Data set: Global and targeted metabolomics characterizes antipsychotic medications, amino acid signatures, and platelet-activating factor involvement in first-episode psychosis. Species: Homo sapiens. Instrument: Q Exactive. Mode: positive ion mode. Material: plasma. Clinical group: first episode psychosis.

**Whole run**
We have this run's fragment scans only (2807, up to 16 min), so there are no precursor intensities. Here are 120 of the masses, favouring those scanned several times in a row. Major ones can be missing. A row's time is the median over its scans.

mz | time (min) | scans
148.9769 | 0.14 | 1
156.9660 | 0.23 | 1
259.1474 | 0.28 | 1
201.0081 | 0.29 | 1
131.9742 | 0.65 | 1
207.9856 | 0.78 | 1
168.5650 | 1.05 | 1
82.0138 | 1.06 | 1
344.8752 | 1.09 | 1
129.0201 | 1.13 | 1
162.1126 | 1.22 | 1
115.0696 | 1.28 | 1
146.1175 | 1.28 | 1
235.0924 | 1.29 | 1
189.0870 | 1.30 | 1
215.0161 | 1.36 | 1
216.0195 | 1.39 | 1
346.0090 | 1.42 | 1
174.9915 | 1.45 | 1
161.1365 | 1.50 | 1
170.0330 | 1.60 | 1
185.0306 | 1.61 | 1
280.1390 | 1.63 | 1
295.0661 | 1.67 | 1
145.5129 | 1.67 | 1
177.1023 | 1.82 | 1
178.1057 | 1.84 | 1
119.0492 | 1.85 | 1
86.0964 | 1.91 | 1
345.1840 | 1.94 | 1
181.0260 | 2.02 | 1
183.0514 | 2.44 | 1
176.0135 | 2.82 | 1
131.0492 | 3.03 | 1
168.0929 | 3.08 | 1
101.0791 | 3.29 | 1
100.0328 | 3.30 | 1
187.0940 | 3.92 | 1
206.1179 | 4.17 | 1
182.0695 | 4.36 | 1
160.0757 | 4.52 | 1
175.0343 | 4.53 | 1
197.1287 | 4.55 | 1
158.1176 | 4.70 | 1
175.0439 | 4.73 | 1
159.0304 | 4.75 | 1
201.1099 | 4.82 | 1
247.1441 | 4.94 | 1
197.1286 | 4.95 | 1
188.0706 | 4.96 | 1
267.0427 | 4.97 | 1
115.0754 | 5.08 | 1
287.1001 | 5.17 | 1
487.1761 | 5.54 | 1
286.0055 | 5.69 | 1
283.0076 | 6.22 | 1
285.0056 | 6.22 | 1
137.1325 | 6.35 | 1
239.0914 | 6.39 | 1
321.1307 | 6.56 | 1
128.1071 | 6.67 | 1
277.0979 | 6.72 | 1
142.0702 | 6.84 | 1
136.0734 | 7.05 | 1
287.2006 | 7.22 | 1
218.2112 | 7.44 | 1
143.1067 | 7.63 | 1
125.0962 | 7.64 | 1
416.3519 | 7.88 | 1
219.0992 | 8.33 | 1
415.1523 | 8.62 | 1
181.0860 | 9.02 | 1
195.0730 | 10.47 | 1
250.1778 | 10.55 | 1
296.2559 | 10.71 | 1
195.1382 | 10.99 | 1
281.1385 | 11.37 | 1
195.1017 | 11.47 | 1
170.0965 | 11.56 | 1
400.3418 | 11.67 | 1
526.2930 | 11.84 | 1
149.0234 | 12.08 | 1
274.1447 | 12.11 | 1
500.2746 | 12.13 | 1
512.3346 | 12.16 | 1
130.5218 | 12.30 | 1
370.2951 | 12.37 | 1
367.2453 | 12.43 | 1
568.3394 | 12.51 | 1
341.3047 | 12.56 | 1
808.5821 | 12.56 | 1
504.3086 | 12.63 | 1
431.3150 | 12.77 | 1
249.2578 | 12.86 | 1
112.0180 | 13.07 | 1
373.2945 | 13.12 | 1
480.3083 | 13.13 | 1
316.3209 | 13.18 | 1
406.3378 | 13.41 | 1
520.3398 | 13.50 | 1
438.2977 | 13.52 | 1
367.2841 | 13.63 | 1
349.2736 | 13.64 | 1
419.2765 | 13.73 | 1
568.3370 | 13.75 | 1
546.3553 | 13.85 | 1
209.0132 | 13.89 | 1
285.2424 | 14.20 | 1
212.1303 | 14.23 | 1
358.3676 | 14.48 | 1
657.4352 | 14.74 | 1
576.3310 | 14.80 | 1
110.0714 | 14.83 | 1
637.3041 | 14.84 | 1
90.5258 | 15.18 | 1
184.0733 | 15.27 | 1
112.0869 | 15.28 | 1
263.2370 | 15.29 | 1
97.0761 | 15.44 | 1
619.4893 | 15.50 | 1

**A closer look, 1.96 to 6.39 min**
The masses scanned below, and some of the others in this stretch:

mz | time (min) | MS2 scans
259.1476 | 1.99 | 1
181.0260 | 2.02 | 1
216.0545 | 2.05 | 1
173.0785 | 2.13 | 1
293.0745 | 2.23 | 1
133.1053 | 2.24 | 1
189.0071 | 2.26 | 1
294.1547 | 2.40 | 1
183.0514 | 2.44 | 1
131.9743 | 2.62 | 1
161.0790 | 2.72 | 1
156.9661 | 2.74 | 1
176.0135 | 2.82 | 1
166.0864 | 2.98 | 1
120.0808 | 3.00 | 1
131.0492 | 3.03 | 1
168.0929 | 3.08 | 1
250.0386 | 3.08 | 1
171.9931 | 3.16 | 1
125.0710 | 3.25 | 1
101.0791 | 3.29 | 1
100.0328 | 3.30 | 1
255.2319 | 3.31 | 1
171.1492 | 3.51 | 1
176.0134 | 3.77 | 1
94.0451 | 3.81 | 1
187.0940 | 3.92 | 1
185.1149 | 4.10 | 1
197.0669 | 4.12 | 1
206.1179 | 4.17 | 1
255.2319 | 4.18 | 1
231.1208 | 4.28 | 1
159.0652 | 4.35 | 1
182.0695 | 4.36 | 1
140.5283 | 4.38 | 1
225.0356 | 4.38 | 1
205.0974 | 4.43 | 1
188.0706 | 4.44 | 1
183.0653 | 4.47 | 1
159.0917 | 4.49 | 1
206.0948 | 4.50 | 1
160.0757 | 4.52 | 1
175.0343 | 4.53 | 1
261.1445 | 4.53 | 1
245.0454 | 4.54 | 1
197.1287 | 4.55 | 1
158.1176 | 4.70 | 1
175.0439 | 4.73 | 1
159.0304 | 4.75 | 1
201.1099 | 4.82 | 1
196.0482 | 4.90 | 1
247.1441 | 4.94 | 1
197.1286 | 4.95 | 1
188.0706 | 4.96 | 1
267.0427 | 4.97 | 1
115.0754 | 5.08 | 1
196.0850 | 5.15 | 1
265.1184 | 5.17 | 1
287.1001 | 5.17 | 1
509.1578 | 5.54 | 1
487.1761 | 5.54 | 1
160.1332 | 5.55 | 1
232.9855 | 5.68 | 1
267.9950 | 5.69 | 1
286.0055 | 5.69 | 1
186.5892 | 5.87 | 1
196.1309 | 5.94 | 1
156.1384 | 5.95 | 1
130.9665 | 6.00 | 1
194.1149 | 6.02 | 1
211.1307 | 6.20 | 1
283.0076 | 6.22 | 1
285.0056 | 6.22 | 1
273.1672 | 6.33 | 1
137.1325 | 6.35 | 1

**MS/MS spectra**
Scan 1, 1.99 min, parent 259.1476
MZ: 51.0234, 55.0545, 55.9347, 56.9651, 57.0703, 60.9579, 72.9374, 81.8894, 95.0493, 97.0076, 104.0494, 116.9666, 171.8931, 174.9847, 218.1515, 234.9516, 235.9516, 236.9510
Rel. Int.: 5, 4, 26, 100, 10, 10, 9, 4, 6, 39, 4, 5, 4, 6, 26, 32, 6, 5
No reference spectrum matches. No formula scored well. Fragments with one fitting formula: 95.0493 C6H7O+, 57.0703 C4H9+.

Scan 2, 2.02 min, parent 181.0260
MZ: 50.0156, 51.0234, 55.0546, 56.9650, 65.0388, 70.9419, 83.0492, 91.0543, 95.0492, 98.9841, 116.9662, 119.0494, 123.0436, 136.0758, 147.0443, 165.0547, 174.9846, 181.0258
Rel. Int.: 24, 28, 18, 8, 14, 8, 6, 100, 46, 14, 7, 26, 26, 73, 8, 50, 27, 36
Best ion formula, uncertain: C5H10O5P+. This spectrum alone may not be enough to confirm it. Some main peaks are unassigned, so the spectrum may be mixed.

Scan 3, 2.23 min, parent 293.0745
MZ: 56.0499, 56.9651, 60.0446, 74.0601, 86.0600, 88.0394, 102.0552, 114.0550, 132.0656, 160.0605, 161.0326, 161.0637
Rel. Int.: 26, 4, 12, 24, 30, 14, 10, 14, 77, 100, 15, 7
Best ion formula, uncertain: C11H14N2NaO6+. This spectrum alone may not be enough to confirm it. Confidence 0.60.
Fragment ions: 56.0499 = C3H6N+ | 60.0446 = C2H6NO+ | 74.0601 = C3H8NO+ | 86.0600 = C4H8NO+ | 88.0394 = C3H6NO2+ | 102.0552 = C4H8NO2+ loss of C7H6NNaO4 | 114.0550 = C5H8NO2+ loss of C6H6NNaO4 | 132.0656 = C5H10NO3+ loss of C6H4NNaO3 | 160.0605 = C6H10NO4+ loss of C5H4NNaO2 | 161.0326 = C6H6N2NaO2+ loss of C5H8O4

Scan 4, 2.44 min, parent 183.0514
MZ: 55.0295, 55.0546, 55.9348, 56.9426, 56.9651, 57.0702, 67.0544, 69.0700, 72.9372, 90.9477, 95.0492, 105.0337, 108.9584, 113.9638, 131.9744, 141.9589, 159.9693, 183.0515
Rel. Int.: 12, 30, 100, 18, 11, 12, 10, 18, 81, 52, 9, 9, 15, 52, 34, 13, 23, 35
Best ion formula, uncertain: C6H7N4O3+. Some main peaks are unassigned, so the spectrum may be mixed.

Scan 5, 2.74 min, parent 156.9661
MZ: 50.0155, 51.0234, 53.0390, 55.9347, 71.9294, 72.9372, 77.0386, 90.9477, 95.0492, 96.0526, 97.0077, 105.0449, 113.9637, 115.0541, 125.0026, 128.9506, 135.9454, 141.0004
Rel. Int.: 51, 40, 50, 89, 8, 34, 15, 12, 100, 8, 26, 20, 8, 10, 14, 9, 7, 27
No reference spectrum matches. No formula scored well.

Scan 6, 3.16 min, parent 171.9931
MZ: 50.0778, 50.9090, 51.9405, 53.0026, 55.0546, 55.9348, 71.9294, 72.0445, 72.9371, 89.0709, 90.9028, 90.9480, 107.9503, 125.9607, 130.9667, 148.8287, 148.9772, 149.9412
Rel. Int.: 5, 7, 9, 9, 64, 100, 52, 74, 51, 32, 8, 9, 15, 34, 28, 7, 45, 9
Reads as inorganic or metal-containing ion. Confidence 0.80.

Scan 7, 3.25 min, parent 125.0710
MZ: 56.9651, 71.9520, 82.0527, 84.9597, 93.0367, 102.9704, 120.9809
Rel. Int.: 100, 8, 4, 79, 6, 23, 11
Best ion formula, uncertain: C6H9N2O+. This spectrum alone may not be enough to confirm it. Some main peaks are unassigned, so the spectrum may be mixed.

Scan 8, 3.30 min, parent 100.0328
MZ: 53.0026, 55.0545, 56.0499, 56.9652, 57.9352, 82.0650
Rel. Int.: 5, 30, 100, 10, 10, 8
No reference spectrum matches. No formula scored well. Fragments with one fitting formula: 55.0545 C4H7+.

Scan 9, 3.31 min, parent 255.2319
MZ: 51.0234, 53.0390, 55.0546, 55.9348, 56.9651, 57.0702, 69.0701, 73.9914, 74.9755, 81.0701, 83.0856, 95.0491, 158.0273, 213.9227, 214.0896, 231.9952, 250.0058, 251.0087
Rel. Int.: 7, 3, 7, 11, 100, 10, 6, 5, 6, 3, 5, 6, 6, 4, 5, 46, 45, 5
Best ion formula, uncertain: C16H31O2+. This spectrum alone may not be enough to confirm it. Some main peaks are unassigned, so the spectrum may be mixed.

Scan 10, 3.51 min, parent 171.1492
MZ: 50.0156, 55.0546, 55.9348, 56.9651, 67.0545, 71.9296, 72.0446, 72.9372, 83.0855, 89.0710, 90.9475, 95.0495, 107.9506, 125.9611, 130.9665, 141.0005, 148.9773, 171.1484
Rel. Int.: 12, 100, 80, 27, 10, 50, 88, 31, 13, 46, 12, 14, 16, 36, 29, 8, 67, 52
Ion C9H19N2O+, likely [M+H]+ of C9H18N2O; structure open. Some main peaks are unassigned, so the spectrum may be mixed.

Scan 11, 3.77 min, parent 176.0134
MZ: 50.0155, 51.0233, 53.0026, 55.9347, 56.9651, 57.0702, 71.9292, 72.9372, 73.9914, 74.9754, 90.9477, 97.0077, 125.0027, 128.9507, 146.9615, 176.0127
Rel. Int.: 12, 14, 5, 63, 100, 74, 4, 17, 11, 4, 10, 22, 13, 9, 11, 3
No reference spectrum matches. No formula scored well.

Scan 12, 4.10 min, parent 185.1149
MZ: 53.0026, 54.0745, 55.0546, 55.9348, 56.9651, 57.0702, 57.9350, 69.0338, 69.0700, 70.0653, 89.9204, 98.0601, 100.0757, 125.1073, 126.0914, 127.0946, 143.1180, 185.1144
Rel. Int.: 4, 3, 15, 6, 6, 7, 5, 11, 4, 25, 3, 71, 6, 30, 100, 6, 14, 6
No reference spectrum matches. No formula scored well. Fragments with one fitting formula: 143.1180 C7H15N2O+, 126.0914 C7H12NO+, 125.1073 C7H13N2+, 57.0702 C4H9+.

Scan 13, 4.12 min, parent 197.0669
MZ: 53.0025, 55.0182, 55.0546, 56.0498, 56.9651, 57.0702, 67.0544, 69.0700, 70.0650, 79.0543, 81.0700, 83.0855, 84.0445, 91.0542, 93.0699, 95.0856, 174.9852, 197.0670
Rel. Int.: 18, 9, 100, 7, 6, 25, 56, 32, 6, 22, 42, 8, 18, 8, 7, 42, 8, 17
Best ion formula, uncertain: C7H9N4O3+. Confidence 0.59.
Fragment ions: 53.0025 = C3HO+ loss of C4H8N4O2 | 55.0182 = C3H3O+ loss of C4H6N4O2 | 55.0546 = C4H7+ loss of C3H2N4O3 | 56.0498 = C3H6N+ loss of C4H3N3O3 | 57.0702 = C4H9+ loss of C3N4O3 | 67.0544 = C5H7+ loss of C2H2N4O3 | 69.0700 = C5H9+ loss of C2N4O3 | 70.0650 = C4H8N+ loss of C3HN3O3 | 84.0445 = C4H6NO+ loss of C3H3N3O2 | 197.0670 = C7H9N4O3+ precursor

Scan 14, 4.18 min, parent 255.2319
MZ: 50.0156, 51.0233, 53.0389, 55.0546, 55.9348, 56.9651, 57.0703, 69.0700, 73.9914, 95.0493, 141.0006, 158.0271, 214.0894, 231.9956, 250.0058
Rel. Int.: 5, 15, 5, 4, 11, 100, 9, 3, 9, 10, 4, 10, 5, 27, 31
Best ion formula, uncertain: C16H31O2+. This spectrum alone may not be enough to confirm it. Some main peaks are unassigned, so the spectrum may be mixed.

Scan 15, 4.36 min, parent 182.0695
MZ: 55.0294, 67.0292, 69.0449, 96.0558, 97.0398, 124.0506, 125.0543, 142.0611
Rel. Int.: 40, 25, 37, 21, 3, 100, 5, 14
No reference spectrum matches. No formula scored well. Fragments with one fitting formula: 67.0292 C3H3N2+, 55.0294 C2H3N2+.

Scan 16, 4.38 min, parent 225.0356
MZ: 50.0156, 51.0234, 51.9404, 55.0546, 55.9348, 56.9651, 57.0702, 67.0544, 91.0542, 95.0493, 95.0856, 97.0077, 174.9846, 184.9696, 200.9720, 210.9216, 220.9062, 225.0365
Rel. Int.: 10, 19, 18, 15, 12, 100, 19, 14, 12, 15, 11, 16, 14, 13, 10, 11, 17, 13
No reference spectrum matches. No formula scored well. Fragments with one fitting formula: 95.0493 C6H7O+, 67.0544 C5H7+, 57.0702 C4H9+, 55.0546 C4H7+, 51.0234 C4H3+.

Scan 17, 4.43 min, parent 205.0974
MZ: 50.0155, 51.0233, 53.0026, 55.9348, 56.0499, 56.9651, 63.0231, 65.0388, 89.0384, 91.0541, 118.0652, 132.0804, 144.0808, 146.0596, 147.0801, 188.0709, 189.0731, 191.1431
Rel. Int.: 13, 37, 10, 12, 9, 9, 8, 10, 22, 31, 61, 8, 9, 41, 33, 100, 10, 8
Likely Tryptophan, NC(Cc1c[nH]c2ccccc12)C(=O)O (C11H12N2O2, [M+H]+). Confidence 0.75.
Possible structures for C11H12N2O2 [M+H]+ (probability): Tryptophan, NC(Cc1c[nH]c2ccccc12)C(=O)O 75% | something else 25%
Fragment ions: 50.0155 = C4H2+• | 51.0233 = C4H3+ loss of C7H10N2O2 | 53.0026 = C3HO+ loss of C8H12N2O | 56.0499 = C3H6N+ loss of C8H7NO2 | 63.0231 = C5H3+ loss of C6H10N2O2 | 65.0388 = C5H5+ loss of C6H8N2O2 | 89.0384 = C7H5+ loss of C4H8N2O2 | 91.0541 = C7H7+ loss of C4H6N2O2 | 118.0652 = C8H8N+ (piece *c1c[nH]c2ccccc12) | 132.0804 = C9H10N+ (piece *Cc1c[nH]c2ccccc12) | 144.0808 = C10H10N+ loss of CH3NO2 | 146.0596 = C9H8NO+ loss of C2H5NO | 147.0801 = C10H11O+ loss of CH2N2O | 188.0709 = C11H10NO2+ loss of NH3

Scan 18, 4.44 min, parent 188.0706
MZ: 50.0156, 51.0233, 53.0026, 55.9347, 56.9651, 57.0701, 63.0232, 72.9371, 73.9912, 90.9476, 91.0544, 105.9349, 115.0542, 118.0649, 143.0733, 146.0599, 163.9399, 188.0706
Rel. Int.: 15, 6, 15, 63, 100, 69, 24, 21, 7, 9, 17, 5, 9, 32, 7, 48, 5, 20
Comes out with scan 17, and the two masses fit one molecule, C11H12N2O2, as [M+H]+ there and [M+H-NH3]+ here. So this ion is probably C11H10NO2+.

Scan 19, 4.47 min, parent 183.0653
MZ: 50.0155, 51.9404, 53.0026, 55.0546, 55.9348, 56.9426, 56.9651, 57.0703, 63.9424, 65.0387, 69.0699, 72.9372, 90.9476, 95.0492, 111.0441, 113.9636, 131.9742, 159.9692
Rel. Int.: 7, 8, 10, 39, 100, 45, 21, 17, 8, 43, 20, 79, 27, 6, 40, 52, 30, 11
Ion C9H11O4+, likely [M+H]+ of C9H10O4; structure open. Some main peaks are unassigned, so the spectrum may be mixed.

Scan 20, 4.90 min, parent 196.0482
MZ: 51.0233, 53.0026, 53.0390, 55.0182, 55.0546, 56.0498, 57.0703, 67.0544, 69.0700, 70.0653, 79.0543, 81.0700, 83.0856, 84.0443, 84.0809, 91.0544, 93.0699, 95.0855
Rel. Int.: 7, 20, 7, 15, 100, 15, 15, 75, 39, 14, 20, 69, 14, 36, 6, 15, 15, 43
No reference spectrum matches. No formula scored well. Fragments with one fitting formula: 91.0544 C7H7+, 84.0443 C4H6NO+, 56.0498 C3H6N+, 55.0182 C3H3O+, 53.0390 C4H5+, 51.0233 C4H3+.

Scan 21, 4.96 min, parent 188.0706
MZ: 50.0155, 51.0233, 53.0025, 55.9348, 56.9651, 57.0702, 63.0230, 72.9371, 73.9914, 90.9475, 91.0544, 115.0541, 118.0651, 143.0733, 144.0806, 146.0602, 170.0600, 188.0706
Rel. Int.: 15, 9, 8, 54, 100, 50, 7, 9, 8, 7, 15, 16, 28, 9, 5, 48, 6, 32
Best ion formula, uncertain: C11H10NO2+.

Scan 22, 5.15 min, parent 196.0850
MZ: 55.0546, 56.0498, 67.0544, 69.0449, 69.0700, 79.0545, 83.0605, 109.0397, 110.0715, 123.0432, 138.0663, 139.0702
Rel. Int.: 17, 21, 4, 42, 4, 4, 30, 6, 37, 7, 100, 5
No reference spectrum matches. No formula scored well. Fragments with one fitting formula: 138.0663 C6H8N3O+, 110.0715 C5H8N3+, 83.0605 C4H7N2+, 69.0449 C3H5N2+, 56.0498 C3H6N+, 55.0546 C4H7+.

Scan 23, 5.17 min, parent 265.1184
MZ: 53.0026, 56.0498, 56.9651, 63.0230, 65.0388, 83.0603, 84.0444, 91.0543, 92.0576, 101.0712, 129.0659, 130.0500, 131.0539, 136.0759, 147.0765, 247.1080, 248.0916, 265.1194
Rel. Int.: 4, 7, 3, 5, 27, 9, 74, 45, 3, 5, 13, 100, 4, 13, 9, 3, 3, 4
Neutral formula C13H16N2O4 ([M+H]+); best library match Phenylacetylglutamine, SMILES NC(=O)CCC(NC(=O)Cc1ccccc1)C(=O)O.
Fragment ions: 56.0498 = C3H6N+ | 83.0603 = C4H7N2+ loss of C9H10O4 | 84.0444 = C4H6NO+ loss of C9H11NO3 | 91.0543 = C7H7+ benzyl/tropylium | 101.0712 = C4H9N2O+ loss of C9H8O3 | 129.0659 = C5H9N2O2+ loss of C8H8O2 | 130.0500 = C5H8NO3+ (piece *C(CCC(N)=O)C(=O)O) | 136.0759 = C8H10NO+ (piece *NC(=O)Cc1ccccc1) | 147.0765 = C5H11N2O3+ (piece *NC(CCC(N)=O)C(=O)O) | 247.1080 = C13H15N2O3+ loss of H2O | 248.0916 = C13H14NO4+ loss of NH3 | 265.1194 = C13H17N2O4+ precursor

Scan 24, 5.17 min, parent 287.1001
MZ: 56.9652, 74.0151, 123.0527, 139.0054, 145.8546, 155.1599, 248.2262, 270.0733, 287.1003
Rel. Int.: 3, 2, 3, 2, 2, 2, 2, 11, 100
Comes out with scan 23, and the two masses fit one molecule, C13H16N2O4, as [M+H]+ there and [M+Na]+ here. The ion is then C13H16N2NaO4+.
Fragment ions: 123.0527 = C4H8N2NaO+ loss of C9H8O3 | 270.0733 = C13H13NNaO4+ loss of NH3 | 287.1003 = C13H16N2NaO4+ precursor

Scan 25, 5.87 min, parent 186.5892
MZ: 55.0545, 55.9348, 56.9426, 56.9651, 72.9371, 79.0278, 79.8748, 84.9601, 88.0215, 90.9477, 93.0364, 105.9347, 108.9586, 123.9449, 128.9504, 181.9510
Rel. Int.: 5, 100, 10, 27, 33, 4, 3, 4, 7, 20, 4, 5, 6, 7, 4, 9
Reads as inorganic or metal-containing ion. Confidence 0.80.

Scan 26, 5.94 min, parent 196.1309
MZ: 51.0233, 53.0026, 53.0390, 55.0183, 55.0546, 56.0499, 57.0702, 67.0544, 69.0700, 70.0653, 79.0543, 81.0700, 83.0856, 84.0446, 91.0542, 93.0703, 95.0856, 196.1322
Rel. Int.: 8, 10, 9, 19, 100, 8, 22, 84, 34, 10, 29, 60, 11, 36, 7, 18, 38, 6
Best ion formula, uncertain: C9H19NNaO2+. This ion alone may not settle the call. Confidence 0.88.
Fragment ions: 51.0233 = C4H3+ | 53.0026 = C3HO+ | 53.0390 = C4H5+ | 55.0183 = C3H3O+ | 55.0546 = C4H7+ loss of C5H12NNaO2 | 56.0499 = C3H6N+ loss of C6H13NaO2 | 57.0702 = C4H9+ loss of C5H10NNaO2 | 67.0544 = C5H7+ | 69.0700 = C5H9+ loss of C4H10NNaO2 | 70.0653 = C4H8N+ loss of C5H11NaO2 | 79.0543 = C6H7+ | 81.0700 = C6H9+ | 83.0856 = C6H11+ loss of C3H8NNaO2 | 84.0446 = C4H6NO+ | 91.0542 = C7H7+ | 93.0703 = C7H9+ | 95.0856 = C7H11+ | 196.1322 = C9H19NNaO2+ precursor

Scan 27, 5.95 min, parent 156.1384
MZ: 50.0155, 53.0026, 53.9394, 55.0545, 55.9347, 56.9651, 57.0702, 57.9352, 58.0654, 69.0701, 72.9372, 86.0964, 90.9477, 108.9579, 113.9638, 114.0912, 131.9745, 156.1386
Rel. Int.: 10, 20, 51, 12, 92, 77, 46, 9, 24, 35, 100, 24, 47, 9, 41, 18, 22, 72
The ion is C9H18NO+. This ion alone may not settle the call. Some main peaks are unassigned, so the spectrum may be mixed.

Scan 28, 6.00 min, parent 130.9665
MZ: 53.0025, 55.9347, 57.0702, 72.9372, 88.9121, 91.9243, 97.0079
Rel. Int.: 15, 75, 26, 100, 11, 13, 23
Reads as inorganic or metal-containing ion. Confidence 0.80.

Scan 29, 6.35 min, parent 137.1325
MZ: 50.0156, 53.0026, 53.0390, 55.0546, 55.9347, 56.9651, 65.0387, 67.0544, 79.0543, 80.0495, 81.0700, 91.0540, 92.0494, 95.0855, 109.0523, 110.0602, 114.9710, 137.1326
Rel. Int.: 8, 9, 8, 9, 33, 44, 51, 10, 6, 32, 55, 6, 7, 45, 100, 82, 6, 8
The ion is C10H17+. Some main peaks are unassigned, so the spectrum may be mixed.

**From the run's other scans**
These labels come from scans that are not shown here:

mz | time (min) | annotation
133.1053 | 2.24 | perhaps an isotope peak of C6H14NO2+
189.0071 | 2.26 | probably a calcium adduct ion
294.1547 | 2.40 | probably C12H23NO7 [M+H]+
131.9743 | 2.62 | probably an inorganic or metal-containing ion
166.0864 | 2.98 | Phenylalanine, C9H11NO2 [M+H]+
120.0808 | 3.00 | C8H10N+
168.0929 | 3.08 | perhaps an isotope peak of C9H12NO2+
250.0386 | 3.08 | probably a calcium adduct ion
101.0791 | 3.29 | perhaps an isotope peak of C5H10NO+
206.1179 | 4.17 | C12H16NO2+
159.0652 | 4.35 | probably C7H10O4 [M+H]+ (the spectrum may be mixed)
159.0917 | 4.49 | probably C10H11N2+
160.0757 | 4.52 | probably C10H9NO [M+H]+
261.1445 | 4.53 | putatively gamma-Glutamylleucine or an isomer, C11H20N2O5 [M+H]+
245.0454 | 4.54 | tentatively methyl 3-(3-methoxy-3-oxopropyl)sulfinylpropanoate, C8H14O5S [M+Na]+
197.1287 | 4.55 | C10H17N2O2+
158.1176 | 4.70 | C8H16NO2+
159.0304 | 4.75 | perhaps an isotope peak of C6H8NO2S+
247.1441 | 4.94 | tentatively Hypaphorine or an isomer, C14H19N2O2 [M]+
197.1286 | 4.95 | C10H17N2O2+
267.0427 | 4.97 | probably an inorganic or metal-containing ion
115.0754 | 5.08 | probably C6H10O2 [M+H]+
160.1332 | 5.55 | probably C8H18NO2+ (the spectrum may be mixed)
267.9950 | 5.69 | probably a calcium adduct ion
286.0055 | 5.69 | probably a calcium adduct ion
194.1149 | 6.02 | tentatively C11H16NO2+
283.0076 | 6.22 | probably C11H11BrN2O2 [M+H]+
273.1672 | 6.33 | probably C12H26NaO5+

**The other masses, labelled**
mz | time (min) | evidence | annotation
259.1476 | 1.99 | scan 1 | not assigned
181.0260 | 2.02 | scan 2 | tentatively C5H10O5P+ (the spectrum may be mixed)
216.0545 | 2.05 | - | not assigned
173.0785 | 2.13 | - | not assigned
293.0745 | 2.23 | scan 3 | tentatively C11H14N2NaO6+
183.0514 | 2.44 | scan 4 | tentatively C6H7N4O3+ (the spectrum may be mixed)
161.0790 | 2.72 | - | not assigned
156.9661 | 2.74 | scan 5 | not assigned
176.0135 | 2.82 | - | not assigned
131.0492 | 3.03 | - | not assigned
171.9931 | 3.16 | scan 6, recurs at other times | probably an inorganic or metal-containing ion (perhaps background, or a peak's tail)
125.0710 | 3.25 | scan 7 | tentatively C6H9N2O+ (the spectrum may be mixed)
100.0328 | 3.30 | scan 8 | not assigned
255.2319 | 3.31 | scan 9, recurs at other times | tentatively C16H31O2+ (the spectrum may be mixed) (perhaps background, or a peak's tail)
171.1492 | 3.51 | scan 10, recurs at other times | probably C9H18N2O [M+H]+ (the spectrum may be mixed) (perhaps background, or a peak's tail)
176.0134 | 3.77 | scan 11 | not assigned
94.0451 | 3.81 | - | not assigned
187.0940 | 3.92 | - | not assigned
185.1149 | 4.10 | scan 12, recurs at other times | not assigned (perhaps background, or a peak's tail)
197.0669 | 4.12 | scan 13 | tentatively C7H9N4O3+
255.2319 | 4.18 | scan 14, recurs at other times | tentatively C16H31O2+ (the spectrum may be mixed) (perhaps background, or a peak's tail)
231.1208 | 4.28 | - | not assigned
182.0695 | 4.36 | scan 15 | not assigned
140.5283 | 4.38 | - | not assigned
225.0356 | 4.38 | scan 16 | not assigned
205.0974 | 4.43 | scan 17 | likely Tryptophan, C11H12N2O2 [M+H]+
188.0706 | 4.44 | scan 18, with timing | probably [M+H-NH3]+ of the molecule that gives 205.0974 (likely Tryptophan)
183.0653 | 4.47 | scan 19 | probably C9H10O4 [M+H]+ (the spectrum may be mixed)
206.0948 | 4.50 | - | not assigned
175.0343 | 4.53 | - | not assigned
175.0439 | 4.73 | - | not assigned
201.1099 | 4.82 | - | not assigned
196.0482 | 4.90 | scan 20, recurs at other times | not assigned (perhaps background, or a peak's tail)
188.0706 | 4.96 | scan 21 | tentatively C11H10NO2+
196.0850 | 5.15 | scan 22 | not assigned
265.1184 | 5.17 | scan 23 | putatively Phenylacetylglutamine, C13H16N2O4 [M+H]+
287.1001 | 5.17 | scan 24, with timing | probably [M+Na]+ of the molecule that gives 265.1184 (putatively Phenylacetylglutamine)
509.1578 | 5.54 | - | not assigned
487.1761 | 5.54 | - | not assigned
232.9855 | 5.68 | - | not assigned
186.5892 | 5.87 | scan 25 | probably an inorganic or metal-containing ion
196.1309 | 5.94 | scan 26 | tentatively C9H19NNaO2+
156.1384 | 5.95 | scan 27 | probably C9H18NO+ (the spectrum may be mixed)
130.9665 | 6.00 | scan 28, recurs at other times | probably an inorganic or metal-containing ion (perhaps background, or a peak's tail)
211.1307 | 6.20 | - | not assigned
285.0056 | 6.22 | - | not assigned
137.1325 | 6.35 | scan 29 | probably C10H17+ (the spectrum may be mixed)

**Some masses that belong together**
- At 4.43 min, 2 masses probably come from one molecule, likely Tryptophan (C11H12N2O2): 205.0974 [M+H]+ and 188.0706 [M+H-NH3]+.
- At 5.17 min, 2 masses probably come from one molecule, putatively Phenylacetylglutamine (C13H16N2O4): 265.1184 [M+H]+ and 287.1001 [M+Na]+.